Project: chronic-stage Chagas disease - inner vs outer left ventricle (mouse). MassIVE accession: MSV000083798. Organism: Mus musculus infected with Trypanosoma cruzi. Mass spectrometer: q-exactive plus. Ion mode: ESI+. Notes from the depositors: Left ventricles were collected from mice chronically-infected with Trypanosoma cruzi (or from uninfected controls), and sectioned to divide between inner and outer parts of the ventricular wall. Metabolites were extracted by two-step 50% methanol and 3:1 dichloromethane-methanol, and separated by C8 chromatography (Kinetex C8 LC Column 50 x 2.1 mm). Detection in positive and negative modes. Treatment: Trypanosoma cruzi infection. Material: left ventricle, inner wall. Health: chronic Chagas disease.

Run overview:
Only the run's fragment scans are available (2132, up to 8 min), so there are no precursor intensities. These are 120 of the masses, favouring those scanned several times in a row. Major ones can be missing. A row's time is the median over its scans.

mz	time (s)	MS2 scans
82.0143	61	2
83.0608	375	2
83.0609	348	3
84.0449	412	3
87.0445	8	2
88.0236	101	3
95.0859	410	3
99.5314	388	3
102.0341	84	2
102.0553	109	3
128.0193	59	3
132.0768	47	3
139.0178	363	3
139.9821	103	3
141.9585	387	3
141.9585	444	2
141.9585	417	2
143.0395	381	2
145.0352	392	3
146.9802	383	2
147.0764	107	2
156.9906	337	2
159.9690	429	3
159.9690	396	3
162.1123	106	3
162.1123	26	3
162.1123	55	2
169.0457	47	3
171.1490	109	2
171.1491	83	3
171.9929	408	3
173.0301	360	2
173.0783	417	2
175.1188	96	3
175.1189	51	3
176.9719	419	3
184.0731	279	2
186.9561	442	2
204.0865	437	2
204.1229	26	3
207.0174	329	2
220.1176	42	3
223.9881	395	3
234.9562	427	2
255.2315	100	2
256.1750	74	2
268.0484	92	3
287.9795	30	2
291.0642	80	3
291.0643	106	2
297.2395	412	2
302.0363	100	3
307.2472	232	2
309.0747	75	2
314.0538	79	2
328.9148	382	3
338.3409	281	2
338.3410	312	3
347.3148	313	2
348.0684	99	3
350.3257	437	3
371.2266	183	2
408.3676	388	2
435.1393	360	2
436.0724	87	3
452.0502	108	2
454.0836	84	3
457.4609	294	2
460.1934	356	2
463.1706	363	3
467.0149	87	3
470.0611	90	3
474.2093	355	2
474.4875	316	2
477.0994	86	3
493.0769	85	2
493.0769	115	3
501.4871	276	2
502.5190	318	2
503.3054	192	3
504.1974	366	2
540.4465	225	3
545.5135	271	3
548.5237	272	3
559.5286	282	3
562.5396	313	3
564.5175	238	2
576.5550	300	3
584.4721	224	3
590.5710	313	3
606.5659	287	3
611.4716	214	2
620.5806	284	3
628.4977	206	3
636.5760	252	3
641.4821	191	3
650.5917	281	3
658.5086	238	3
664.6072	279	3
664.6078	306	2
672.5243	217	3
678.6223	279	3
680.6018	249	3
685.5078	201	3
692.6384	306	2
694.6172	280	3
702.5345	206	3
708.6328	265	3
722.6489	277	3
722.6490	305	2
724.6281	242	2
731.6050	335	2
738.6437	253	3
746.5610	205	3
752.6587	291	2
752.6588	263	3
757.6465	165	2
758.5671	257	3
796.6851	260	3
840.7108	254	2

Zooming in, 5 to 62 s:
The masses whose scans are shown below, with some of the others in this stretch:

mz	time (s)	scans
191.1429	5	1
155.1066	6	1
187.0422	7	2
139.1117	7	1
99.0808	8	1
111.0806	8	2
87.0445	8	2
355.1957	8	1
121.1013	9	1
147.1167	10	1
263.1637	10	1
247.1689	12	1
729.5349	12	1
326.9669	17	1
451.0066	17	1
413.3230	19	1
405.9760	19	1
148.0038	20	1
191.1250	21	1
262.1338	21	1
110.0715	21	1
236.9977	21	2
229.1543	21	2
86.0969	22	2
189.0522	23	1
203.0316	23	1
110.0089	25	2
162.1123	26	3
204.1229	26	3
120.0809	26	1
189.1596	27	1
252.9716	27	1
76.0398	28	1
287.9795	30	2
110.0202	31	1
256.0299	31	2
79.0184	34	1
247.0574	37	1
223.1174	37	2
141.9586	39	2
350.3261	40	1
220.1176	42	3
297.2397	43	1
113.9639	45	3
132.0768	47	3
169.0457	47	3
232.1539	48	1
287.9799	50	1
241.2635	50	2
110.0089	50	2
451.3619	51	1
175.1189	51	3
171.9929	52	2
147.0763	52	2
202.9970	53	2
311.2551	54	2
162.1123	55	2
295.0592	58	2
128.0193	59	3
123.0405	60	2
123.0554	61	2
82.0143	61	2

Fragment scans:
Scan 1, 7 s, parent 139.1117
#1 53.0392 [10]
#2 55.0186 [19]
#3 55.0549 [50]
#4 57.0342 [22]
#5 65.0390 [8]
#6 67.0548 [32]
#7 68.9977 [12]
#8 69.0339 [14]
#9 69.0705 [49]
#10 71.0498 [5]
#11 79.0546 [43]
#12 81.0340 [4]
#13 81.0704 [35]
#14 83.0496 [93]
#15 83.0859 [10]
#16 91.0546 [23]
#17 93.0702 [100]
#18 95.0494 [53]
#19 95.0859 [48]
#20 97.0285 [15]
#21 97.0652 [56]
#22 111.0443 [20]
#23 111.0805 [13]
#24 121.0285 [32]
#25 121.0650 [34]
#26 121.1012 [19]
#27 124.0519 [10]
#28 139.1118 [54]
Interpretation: The ion is C9H15O+.
Peak assignments: 139.1118 C9H15O+ precursor | 121.1012 C9H13+ (H2O lost) | 111.0805 C7H11O+ (C2H4 lost) | 97.0652 C6H9O+ (C3H6 lost) | 95.0859 C7H11+ (C2H4O lost) | 95.0494 C6H7O+ (C3H8 lost) | 93.0702 C7H9+ (C2H6O lost) | 91.0546 C7H7+ | 83.0859 C6H11+ (C3H4O lost) | 83.0496 C5H7O+ (C4H8 lost) | 81.0704 C6H9+ (C3H6O lost) | 81.0340 C5H5O+ (C4H10 lost) | 79.0546 C6H7+ (C3H8O lost) | 71.0498 C4H7O+ (C5H8 lost) | 69.0705 C5H9+ (C4H6O lost) | 69.0339 C4H5O+ (C5H10 lost) | 67.0548 C5H7+ (C4H8O lost) | 65.0390 C5H5+ (C4H10O lost) | 57.0342 C3H5O+ (C6H10 lost) | 55.0549 C4H7+ (C5H8O lost) | 55.0186 C3H3O+ (C6H12 lost) | 53.0392 C4H5+ (C5H10O lost)

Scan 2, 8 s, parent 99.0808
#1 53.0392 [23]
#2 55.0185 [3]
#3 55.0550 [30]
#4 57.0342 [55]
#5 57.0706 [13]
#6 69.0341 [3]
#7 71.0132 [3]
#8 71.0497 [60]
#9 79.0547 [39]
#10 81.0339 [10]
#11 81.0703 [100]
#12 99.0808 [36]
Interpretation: Ion C6H11O+, likely [M+H]+ of C6H10O; structure open.
Peak assignments: 99.0808 C6H11O+ precursor | 81.0703 C6H9+ (H2O lost) | 71.0497 C4H7O+ (C2H4 lost) | 57.0706 C4H9+ (C2H2O lost) | 57.0342 C3H5O+ (C3H6 lost) | 55.0550 C4H7+ (C2H4O lost) | 53.0392 C4H5+ (C2H6O lost)
Chance of each structure for C6H10O [M+H]+: hexenal, CCCC=CC=O (0.32) | Cyclohexanone, O=C1CCCCC1 (0.13) | 4-hexen-3-one, CC=CC(=O)CC (0.04) | not listed (0.51)

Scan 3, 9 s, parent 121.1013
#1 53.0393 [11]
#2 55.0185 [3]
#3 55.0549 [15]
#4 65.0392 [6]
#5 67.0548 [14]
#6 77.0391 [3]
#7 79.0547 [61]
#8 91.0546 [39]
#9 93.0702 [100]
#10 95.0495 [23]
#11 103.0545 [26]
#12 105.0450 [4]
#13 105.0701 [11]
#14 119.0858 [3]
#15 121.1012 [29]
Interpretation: The ion is C9H13+.
Peak assignments: 121.1012 C9H13+ precursor | 105.0701 C8H9+ (CH4 lost) | 93.0702 C7H9+ (C2H4 lost) | 91.0546 C7H7+ (C2H6 lost) | 79.0547 C6H7+ (C3H6 lost) | 67.0548 C5H7+ (C4H6 lost) | 65.0392 C5H5+ (C4H8 lost) | 55.0549 C4H7+ (C5H6 lost) | 53.0393 C4H5+ (C5H8 lost)

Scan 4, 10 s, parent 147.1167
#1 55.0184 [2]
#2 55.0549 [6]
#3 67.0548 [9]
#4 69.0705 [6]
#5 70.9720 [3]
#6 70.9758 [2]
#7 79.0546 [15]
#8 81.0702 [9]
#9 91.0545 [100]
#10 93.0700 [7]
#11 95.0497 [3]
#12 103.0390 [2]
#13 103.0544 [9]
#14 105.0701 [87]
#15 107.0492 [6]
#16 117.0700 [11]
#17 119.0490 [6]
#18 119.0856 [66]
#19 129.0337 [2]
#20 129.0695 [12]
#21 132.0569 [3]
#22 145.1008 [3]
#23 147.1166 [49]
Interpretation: The ion is C11H15+.
Peak assignments: 147.1166 C11H15+ precursor | 119.0856 C9H11+ (C2H4 lost) | 117.0700 C9H9+ (C2H6 lost) | 105.0701 C8H9+ (C3H6 lost) | 103.0544 C8H7+ (C3H8 lost) | 93.0700 C7H9+ (C4H6 lost) | 91.0545 C7H7+ (C4H8 lost) | 81.0702 C6H9+ (C5H6 lost) | 79.0546 C6H7+ (C5H8 lost) | 69.0705 C5H9+ (C6H6 lost) | 67.0548 C5H7+ (C6H8 lost) | 55.0549 C4H7+ (C7H8 lost)

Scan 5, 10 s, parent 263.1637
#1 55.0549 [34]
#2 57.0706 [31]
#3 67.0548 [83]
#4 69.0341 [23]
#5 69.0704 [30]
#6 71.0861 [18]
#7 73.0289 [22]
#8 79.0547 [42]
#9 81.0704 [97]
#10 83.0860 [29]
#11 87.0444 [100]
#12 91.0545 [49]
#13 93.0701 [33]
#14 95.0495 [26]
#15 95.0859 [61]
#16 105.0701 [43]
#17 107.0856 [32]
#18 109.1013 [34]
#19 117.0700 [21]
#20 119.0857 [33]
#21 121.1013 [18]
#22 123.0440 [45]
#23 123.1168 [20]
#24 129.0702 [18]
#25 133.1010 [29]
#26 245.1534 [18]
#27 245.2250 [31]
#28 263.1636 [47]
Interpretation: The ion is C16H23O3+.
Peak assignments: 263.1636 C16H23O3+ precursor | 245.1534 C16H21O2+ (H2O lost) | 129.0702 C10H9+ | 123.1168 C9H15+ | 123.0440 C7H7O2+ | 121.1013 C9H13+ | 119.0857 C9H11+ | 117.0700 C9H9+ | 109.1013 C8H13+ | 107.0856 C8H11+ | 105.0701 C8H9+ | 95.0859 C7H11+ | 95.0495 C6H7O+ | 93.0701 C7H9+ | 91.0545 C7H7+ | 87.0444 C4H7O2+ | 83.0860 C6H11+ | 81.0704 C6H9+ | 79.0547 C6H7+ | 73.0289 C3H5O2+ | 71.0861 C5H11+ | 69.0704 C5H9+ | 69.0341 C4H5O+ | 67.0548 C5H7+ | 57.0706 C4H9+ | 55.0549 C4H7+
Chance of each structure for C16H24O4 [M+H-H2O]+: CC1CCCC=CC2CC(O)CC2C(O)C=CC(=O)O1 (0.11) | not listed (0.89)

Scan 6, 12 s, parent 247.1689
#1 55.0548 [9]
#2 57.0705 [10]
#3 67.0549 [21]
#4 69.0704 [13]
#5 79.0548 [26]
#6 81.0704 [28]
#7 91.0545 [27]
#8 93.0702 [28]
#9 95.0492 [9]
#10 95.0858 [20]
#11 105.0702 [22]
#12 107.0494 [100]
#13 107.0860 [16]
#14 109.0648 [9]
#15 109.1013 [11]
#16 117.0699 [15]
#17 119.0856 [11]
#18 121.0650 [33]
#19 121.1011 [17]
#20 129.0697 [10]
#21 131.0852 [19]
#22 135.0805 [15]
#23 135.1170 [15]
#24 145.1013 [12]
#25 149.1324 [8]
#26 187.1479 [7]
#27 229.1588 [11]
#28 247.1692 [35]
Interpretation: The ion is C16H23O2+.
Peak assignments: 247.1692 C16H23O2+ precursor | 229.1588 C16H21O+ (H2O lost) | 187.1479 C14H19+ (C2H4O2 lost) | 149.1324 C11H17+ (C5H6O2 lost) | 145.1013 C11H13+ | 135.1170 C10H15+ | 135.0805 C9H11O+ | 131.0852 C10H11+ | 129.0697 C10H9+ | 121.1011 C9H13+ | 121.0650 C8H9O+ | 119.0856 C9H11+ | 117.0699 C9H9+ | 109.1013 C8H13+ | 109.0648 C7H9O+ | 107.0860 C8H11+ | 107.0494 C7H7O+ | 105.0702 C8H9+ | 95.0858 C7H11+ | 95.0492 C6H7O+ | 93.0702 C7H9+ | 91.0545 C7H7+ | 81.0704 C6H9+ | 79.0548 C6H7+ | 69.0704 C5H9+ | 67.0549 C5H7+ | 57.0705 C4H9+ | 55.0548 C4H7+

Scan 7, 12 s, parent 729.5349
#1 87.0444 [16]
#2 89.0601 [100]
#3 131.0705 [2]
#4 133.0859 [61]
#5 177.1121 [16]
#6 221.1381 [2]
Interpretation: Tentative composition C37H77O13+.
Peak assignments: 89.0601 C4H9O2+ | 87.0444 C4H7O2+

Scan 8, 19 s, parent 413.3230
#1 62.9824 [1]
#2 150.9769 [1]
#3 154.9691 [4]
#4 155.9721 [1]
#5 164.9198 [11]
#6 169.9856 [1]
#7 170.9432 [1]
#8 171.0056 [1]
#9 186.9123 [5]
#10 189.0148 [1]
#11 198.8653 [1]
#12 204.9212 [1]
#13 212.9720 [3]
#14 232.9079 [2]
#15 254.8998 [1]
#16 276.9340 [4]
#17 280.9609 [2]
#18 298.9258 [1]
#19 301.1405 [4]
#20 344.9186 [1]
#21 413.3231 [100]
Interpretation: Tentative composition C22H46NaO5+. This ion alone may not settle the call.

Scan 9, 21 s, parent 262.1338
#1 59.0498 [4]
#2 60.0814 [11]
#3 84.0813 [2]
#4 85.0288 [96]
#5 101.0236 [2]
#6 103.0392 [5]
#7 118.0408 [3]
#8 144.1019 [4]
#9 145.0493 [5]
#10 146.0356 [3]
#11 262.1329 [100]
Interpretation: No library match. Formula: undetermined. Small ions: 85.0288 C4H5O2+, 60.0814 C3H10N+.

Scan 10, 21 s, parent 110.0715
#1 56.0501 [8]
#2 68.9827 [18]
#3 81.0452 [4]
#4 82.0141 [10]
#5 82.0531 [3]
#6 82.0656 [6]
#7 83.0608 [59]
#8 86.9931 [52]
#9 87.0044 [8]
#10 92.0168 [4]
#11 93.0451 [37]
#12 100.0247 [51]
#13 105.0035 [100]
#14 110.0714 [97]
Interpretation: Ion C5H8N3+, likely [M+H]+ of C5H7N3; structure open. Much of the strong signal is not assigned to this ion.

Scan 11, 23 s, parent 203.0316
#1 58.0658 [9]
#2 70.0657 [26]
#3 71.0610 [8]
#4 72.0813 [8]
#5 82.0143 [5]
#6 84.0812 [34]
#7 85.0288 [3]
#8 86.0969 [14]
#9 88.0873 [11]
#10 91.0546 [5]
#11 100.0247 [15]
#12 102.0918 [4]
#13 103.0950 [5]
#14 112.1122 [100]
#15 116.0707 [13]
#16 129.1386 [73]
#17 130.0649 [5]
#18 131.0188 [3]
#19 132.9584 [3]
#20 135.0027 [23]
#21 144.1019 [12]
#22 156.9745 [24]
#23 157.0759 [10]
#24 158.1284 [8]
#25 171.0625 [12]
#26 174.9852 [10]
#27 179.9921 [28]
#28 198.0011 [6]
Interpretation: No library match. Formula: undetermined. Small ions: 91.0546 C7H7+, 71.0610 C3H7N2+, 70.0657 C4H8N+, 58.0658 C3H8N+.

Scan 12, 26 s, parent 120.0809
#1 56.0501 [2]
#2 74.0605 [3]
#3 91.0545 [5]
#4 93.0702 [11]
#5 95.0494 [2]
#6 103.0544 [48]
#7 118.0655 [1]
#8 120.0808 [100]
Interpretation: The ion is C8H10N+.
Peak assignments: 120.0808 C8H10N+ precursor | 103.0544 C8H7+ (NH3 lost) | 93.0702 C7H9+ (HCN lost) | 91.0545 C7H7+ (CH3N lost)

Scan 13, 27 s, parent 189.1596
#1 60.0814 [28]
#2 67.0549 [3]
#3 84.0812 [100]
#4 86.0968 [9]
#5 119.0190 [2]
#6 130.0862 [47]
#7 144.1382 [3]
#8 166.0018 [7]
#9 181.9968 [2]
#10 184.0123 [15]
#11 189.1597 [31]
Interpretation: The ion is C9H21N2O2+.
Peak assignments: 189.1597 C9H21N2O2+ precursor | 130.0862 C6H12NO2+ (C3H9N lost) | 86.0968 C5H12N+ | 84.0812 C5H10N+ | 60.0814 C3H10N+

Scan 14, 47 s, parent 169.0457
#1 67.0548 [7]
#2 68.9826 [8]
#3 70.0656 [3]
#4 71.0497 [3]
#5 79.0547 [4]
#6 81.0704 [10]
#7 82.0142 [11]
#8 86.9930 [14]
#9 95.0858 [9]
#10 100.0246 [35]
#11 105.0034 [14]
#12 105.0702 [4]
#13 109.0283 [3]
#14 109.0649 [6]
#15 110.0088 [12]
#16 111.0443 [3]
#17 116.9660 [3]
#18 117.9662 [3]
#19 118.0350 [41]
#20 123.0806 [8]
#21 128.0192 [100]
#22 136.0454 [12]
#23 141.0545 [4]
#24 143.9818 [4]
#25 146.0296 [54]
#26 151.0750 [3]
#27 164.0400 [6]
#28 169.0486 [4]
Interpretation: Likely magnesium adduct ion: MgC5H9N2O3+. This scan alone may not settle the call.

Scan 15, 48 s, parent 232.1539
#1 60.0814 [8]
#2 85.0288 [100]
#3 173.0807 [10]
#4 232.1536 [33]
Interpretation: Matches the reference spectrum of CAR 4:0: C11H22NO4, ion [M]+. Branching and the place of the chain on the backbone are not determined.
Peak assignments: 232.1536 C11H22NO4+ precursor | 173.0807 C8H13O4+ (C3H9N lost) | 85.0288 C4H5O2+ | 60.0814 C3H10N+

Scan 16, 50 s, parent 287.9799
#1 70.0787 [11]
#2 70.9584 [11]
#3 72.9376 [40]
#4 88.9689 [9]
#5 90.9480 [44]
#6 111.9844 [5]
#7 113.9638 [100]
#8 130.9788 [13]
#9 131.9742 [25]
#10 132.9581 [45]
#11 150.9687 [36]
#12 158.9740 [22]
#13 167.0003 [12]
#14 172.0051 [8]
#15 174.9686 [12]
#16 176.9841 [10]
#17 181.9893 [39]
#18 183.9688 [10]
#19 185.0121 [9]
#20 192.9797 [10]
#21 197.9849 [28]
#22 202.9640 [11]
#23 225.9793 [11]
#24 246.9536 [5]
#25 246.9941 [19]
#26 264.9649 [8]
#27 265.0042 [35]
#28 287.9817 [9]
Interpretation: Likely inorganic or metal-containing ion.

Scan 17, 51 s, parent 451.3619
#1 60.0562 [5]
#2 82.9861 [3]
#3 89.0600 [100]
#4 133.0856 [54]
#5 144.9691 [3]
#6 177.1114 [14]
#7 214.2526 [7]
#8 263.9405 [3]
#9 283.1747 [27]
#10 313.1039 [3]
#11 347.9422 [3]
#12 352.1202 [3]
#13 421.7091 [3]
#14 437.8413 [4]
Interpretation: Ion C24H51O7+, likely [M+H]+ of C24H50O7; structure open. Class: Organooxygen compounds. This scan alone may not settle the call.
Peak assignments: 283.1747 C12H27O7+
Chance of each structure for C24H50O7 [M+H]+: Hexaethylene glycol monododecyl ether, CCCCCCCCCCCCOCCOCCOCCOCCOCCOCCO (0.19) | CCCCCCCCCCC(C)OCCOCCOCCOCCOCCOCCO (in silico) (0.03) | not listed (0.78)

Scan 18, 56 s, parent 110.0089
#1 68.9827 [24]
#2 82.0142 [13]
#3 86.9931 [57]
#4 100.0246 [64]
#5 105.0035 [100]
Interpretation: Likely magnesium adduct ion: MgC3H4NO2+.

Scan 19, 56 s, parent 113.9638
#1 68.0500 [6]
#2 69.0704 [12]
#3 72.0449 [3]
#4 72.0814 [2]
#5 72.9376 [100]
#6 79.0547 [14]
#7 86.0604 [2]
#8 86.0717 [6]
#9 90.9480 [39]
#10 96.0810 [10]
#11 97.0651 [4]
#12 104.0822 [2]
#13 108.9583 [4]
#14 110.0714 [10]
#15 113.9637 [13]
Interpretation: Likely iron adduct ion: FeC2H4NO+.

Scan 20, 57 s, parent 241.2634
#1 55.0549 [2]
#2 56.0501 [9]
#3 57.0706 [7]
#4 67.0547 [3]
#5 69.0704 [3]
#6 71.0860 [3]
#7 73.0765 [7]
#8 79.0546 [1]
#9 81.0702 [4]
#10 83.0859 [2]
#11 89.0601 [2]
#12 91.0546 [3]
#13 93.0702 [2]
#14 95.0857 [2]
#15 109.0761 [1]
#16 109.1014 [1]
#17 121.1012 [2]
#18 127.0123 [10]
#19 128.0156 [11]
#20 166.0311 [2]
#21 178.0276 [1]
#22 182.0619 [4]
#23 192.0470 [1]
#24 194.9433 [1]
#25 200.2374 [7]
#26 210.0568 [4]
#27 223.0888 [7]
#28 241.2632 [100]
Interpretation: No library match. Formula: undetermined. Small ions: 83.0859 C6H11+, 73.0765 C3H9N2+, 71.0860 C5H11+, 69.0704 C5H9+, 57.0706 C4H9+, 56.0501 C3H6N+, 55.0549 C4H7+.

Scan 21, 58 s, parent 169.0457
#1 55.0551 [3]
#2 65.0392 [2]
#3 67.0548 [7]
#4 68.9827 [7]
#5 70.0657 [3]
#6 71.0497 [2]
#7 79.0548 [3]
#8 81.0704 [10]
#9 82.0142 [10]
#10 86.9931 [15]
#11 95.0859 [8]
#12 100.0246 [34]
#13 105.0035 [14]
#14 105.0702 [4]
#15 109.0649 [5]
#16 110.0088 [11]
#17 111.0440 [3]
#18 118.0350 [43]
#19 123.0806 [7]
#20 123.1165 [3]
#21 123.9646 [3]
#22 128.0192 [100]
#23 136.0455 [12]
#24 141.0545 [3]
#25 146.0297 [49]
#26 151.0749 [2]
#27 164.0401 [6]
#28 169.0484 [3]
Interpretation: Likely magnesium adduct ion: MgC5H9N2O3+. This scan alone may not settle the call.

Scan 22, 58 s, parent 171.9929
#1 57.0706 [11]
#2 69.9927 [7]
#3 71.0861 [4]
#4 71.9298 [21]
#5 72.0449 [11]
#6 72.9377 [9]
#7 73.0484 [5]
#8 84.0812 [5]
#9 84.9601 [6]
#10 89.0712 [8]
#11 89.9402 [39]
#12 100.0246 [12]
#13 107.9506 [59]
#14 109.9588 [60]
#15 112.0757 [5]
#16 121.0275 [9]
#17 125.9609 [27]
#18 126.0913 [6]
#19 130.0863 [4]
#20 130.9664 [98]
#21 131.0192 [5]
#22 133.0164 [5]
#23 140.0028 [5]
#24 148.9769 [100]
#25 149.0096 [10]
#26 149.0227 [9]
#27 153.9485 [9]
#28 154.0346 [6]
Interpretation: Likely inorganic or metal-containing ion.

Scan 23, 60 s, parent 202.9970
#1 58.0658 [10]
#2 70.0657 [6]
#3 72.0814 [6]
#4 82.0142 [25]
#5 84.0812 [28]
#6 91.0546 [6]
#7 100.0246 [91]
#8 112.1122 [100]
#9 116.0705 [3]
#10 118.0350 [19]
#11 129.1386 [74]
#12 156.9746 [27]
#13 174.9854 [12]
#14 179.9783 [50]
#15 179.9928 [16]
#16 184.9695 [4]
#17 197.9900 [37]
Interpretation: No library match. Formula: undetermined.

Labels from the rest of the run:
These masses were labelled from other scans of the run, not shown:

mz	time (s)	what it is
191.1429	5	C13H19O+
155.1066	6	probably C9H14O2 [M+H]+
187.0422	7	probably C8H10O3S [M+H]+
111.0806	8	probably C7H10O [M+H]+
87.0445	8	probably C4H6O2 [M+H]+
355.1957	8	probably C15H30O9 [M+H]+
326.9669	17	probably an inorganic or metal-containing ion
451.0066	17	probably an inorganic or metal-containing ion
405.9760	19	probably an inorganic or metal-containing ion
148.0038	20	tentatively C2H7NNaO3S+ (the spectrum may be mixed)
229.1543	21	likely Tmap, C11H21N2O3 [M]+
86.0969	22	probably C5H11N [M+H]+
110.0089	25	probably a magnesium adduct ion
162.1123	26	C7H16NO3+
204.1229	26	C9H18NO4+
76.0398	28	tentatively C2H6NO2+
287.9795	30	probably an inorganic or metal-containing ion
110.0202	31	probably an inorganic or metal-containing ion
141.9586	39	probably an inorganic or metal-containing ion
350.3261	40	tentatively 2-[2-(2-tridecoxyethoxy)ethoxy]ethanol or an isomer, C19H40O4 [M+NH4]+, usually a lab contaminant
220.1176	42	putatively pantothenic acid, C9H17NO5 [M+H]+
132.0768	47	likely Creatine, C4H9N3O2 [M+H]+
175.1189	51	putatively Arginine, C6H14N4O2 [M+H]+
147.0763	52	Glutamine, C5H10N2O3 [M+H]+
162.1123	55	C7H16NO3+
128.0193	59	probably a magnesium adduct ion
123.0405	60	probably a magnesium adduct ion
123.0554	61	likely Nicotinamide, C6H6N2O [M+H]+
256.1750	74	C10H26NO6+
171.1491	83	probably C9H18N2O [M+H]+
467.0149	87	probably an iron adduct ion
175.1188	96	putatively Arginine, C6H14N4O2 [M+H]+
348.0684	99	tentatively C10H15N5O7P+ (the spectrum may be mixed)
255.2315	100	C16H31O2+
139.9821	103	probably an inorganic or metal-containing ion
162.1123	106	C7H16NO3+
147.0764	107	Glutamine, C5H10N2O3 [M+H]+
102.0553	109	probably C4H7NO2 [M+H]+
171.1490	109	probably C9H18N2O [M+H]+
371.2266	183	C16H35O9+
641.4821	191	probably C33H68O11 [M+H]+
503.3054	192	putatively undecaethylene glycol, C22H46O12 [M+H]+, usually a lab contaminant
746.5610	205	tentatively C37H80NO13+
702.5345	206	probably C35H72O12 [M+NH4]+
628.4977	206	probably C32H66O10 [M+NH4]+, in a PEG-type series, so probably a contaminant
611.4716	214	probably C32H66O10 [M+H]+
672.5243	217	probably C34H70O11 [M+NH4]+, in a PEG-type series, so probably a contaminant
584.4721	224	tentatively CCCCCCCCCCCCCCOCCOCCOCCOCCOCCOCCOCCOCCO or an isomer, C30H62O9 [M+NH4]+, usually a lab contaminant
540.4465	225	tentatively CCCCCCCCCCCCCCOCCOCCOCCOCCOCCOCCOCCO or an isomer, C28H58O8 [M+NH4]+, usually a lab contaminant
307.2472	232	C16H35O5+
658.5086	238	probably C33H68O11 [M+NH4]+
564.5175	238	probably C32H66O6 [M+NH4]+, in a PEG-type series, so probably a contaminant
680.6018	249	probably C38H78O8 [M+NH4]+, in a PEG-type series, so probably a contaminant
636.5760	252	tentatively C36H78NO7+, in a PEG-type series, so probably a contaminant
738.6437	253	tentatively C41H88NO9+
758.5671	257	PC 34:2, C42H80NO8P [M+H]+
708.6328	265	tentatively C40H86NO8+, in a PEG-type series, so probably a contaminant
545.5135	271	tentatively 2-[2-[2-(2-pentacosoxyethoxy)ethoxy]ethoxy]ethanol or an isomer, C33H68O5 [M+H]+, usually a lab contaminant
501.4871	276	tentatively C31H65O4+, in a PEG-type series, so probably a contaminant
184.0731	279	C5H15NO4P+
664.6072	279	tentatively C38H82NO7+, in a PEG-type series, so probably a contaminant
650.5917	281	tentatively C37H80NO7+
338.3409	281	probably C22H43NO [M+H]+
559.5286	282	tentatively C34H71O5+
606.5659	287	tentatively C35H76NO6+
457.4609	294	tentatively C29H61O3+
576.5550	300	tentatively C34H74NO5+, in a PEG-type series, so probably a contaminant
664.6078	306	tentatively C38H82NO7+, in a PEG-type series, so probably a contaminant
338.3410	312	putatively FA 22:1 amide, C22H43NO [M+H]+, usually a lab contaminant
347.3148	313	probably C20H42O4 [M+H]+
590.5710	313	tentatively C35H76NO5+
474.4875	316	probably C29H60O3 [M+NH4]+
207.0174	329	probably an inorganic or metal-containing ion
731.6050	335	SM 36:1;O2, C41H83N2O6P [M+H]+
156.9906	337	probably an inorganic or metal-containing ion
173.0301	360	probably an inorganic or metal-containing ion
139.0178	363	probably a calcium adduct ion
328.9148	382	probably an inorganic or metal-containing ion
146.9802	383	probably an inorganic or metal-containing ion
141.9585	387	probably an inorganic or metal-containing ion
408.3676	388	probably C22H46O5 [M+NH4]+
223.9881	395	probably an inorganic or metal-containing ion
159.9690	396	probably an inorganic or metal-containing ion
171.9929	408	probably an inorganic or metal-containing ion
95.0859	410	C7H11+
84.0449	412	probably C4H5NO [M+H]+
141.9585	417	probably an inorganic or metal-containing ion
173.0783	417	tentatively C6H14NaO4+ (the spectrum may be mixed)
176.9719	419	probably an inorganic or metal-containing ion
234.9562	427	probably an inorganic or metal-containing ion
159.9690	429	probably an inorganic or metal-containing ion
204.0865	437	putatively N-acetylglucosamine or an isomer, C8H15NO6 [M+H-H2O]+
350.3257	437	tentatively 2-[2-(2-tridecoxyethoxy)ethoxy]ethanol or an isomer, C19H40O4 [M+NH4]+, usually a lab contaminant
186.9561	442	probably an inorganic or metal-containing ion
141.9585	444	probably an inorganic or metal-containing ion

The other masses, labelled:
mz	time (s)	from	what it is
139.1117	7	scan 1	C9H15O+
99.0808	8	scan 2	probably C6H10O [M+H]+
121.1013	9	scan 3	C9H13+
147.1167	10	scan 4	C11H15+
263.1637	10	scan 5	C16H23O3+
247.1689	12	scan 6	C16H23O2+
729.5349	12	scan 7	tentatively C37H77O13+
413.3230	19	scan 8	tentatively C22H46NaO5+
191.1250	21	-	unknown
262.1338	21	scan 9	unknown
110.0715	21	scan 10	probably C5H7N3 [M+H]+ (the spectrum may be mixed)
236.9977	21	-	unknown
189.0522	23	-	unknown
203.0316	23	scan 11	unknown
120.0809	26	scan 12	C8H10N+
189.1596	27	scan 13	C9H21N2O2+
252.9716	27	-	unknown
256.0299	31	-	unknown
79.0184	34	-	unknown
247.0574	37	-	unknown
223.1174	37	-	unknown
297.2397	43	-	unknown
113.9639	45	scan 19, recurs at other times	probably an iron adduct ion (perhaps background, or a peak's tail)
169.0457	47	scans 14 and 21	probably a magnesium adduct ion
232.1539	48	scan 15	putatively CAR 4:0, C11H22NO4 [M]+
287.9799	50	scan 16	probably an inorganic or metal-containing ion
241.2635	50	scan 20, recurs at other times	unknown (perhaps background, or a peak's tail)
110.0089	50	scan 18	probably a magnesium adduct ion
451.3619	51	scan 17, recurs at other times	probably C24H50O7 [M+H]+ (perhaps background, or a peak's tail)
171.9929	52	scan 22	probably an inorganic or metal-containing ion
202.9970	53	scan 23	unknown
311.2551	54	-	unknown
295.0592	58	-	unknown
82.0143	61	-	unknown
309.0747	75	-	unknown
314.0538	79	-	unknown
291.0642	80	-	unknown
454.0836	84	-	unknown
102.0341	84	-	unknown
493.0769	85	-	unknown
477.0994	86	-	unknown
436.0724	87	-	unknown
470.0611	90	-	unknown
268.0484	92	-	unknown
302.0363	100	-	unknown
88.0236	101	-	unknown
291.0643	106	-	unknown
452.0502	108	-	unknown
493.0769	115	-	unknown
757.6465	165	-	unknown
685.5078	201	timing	probably [M+H]+ of the molecule that gives 702.5345 (C35H72O12)
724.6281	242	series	probably an ethoxylated polymer, one of a series with steps of C2H4O
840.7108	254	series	probably an ethoxylated polymer, one of a series with steps of C2H4O
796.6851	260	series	probably an ethoxylated polymer, one of a series with steps of C2H4O
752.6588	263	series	probably an ethoxylated polymer, one of a series with steps of C2H4O
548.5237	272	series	probably an ethoxylated polymer, one of a series with steps of C2H4O
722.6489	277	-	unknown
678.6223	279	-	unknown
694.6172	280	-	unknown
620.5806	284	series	probably an ethoxylated polymer, one of a series with steps of C2H4O
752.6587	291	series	probably an ethoxylated polymer, one of a series with steps of C2H4O
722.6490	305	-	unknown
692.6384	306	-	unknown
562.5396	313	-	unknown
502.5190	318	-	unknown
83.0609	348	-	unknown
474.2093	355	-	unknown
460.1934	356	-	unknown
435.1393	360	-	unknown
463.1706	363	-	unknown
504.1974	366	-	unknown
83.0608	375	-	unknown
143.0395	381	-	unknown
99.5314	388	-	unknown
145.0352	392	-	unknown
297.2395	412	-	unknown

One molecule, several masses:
- At 206 s, 2 masses probably come from one molecule, C35H72O12: 702.5345 [M+NH4]+ and 685.5078 [M+H]+.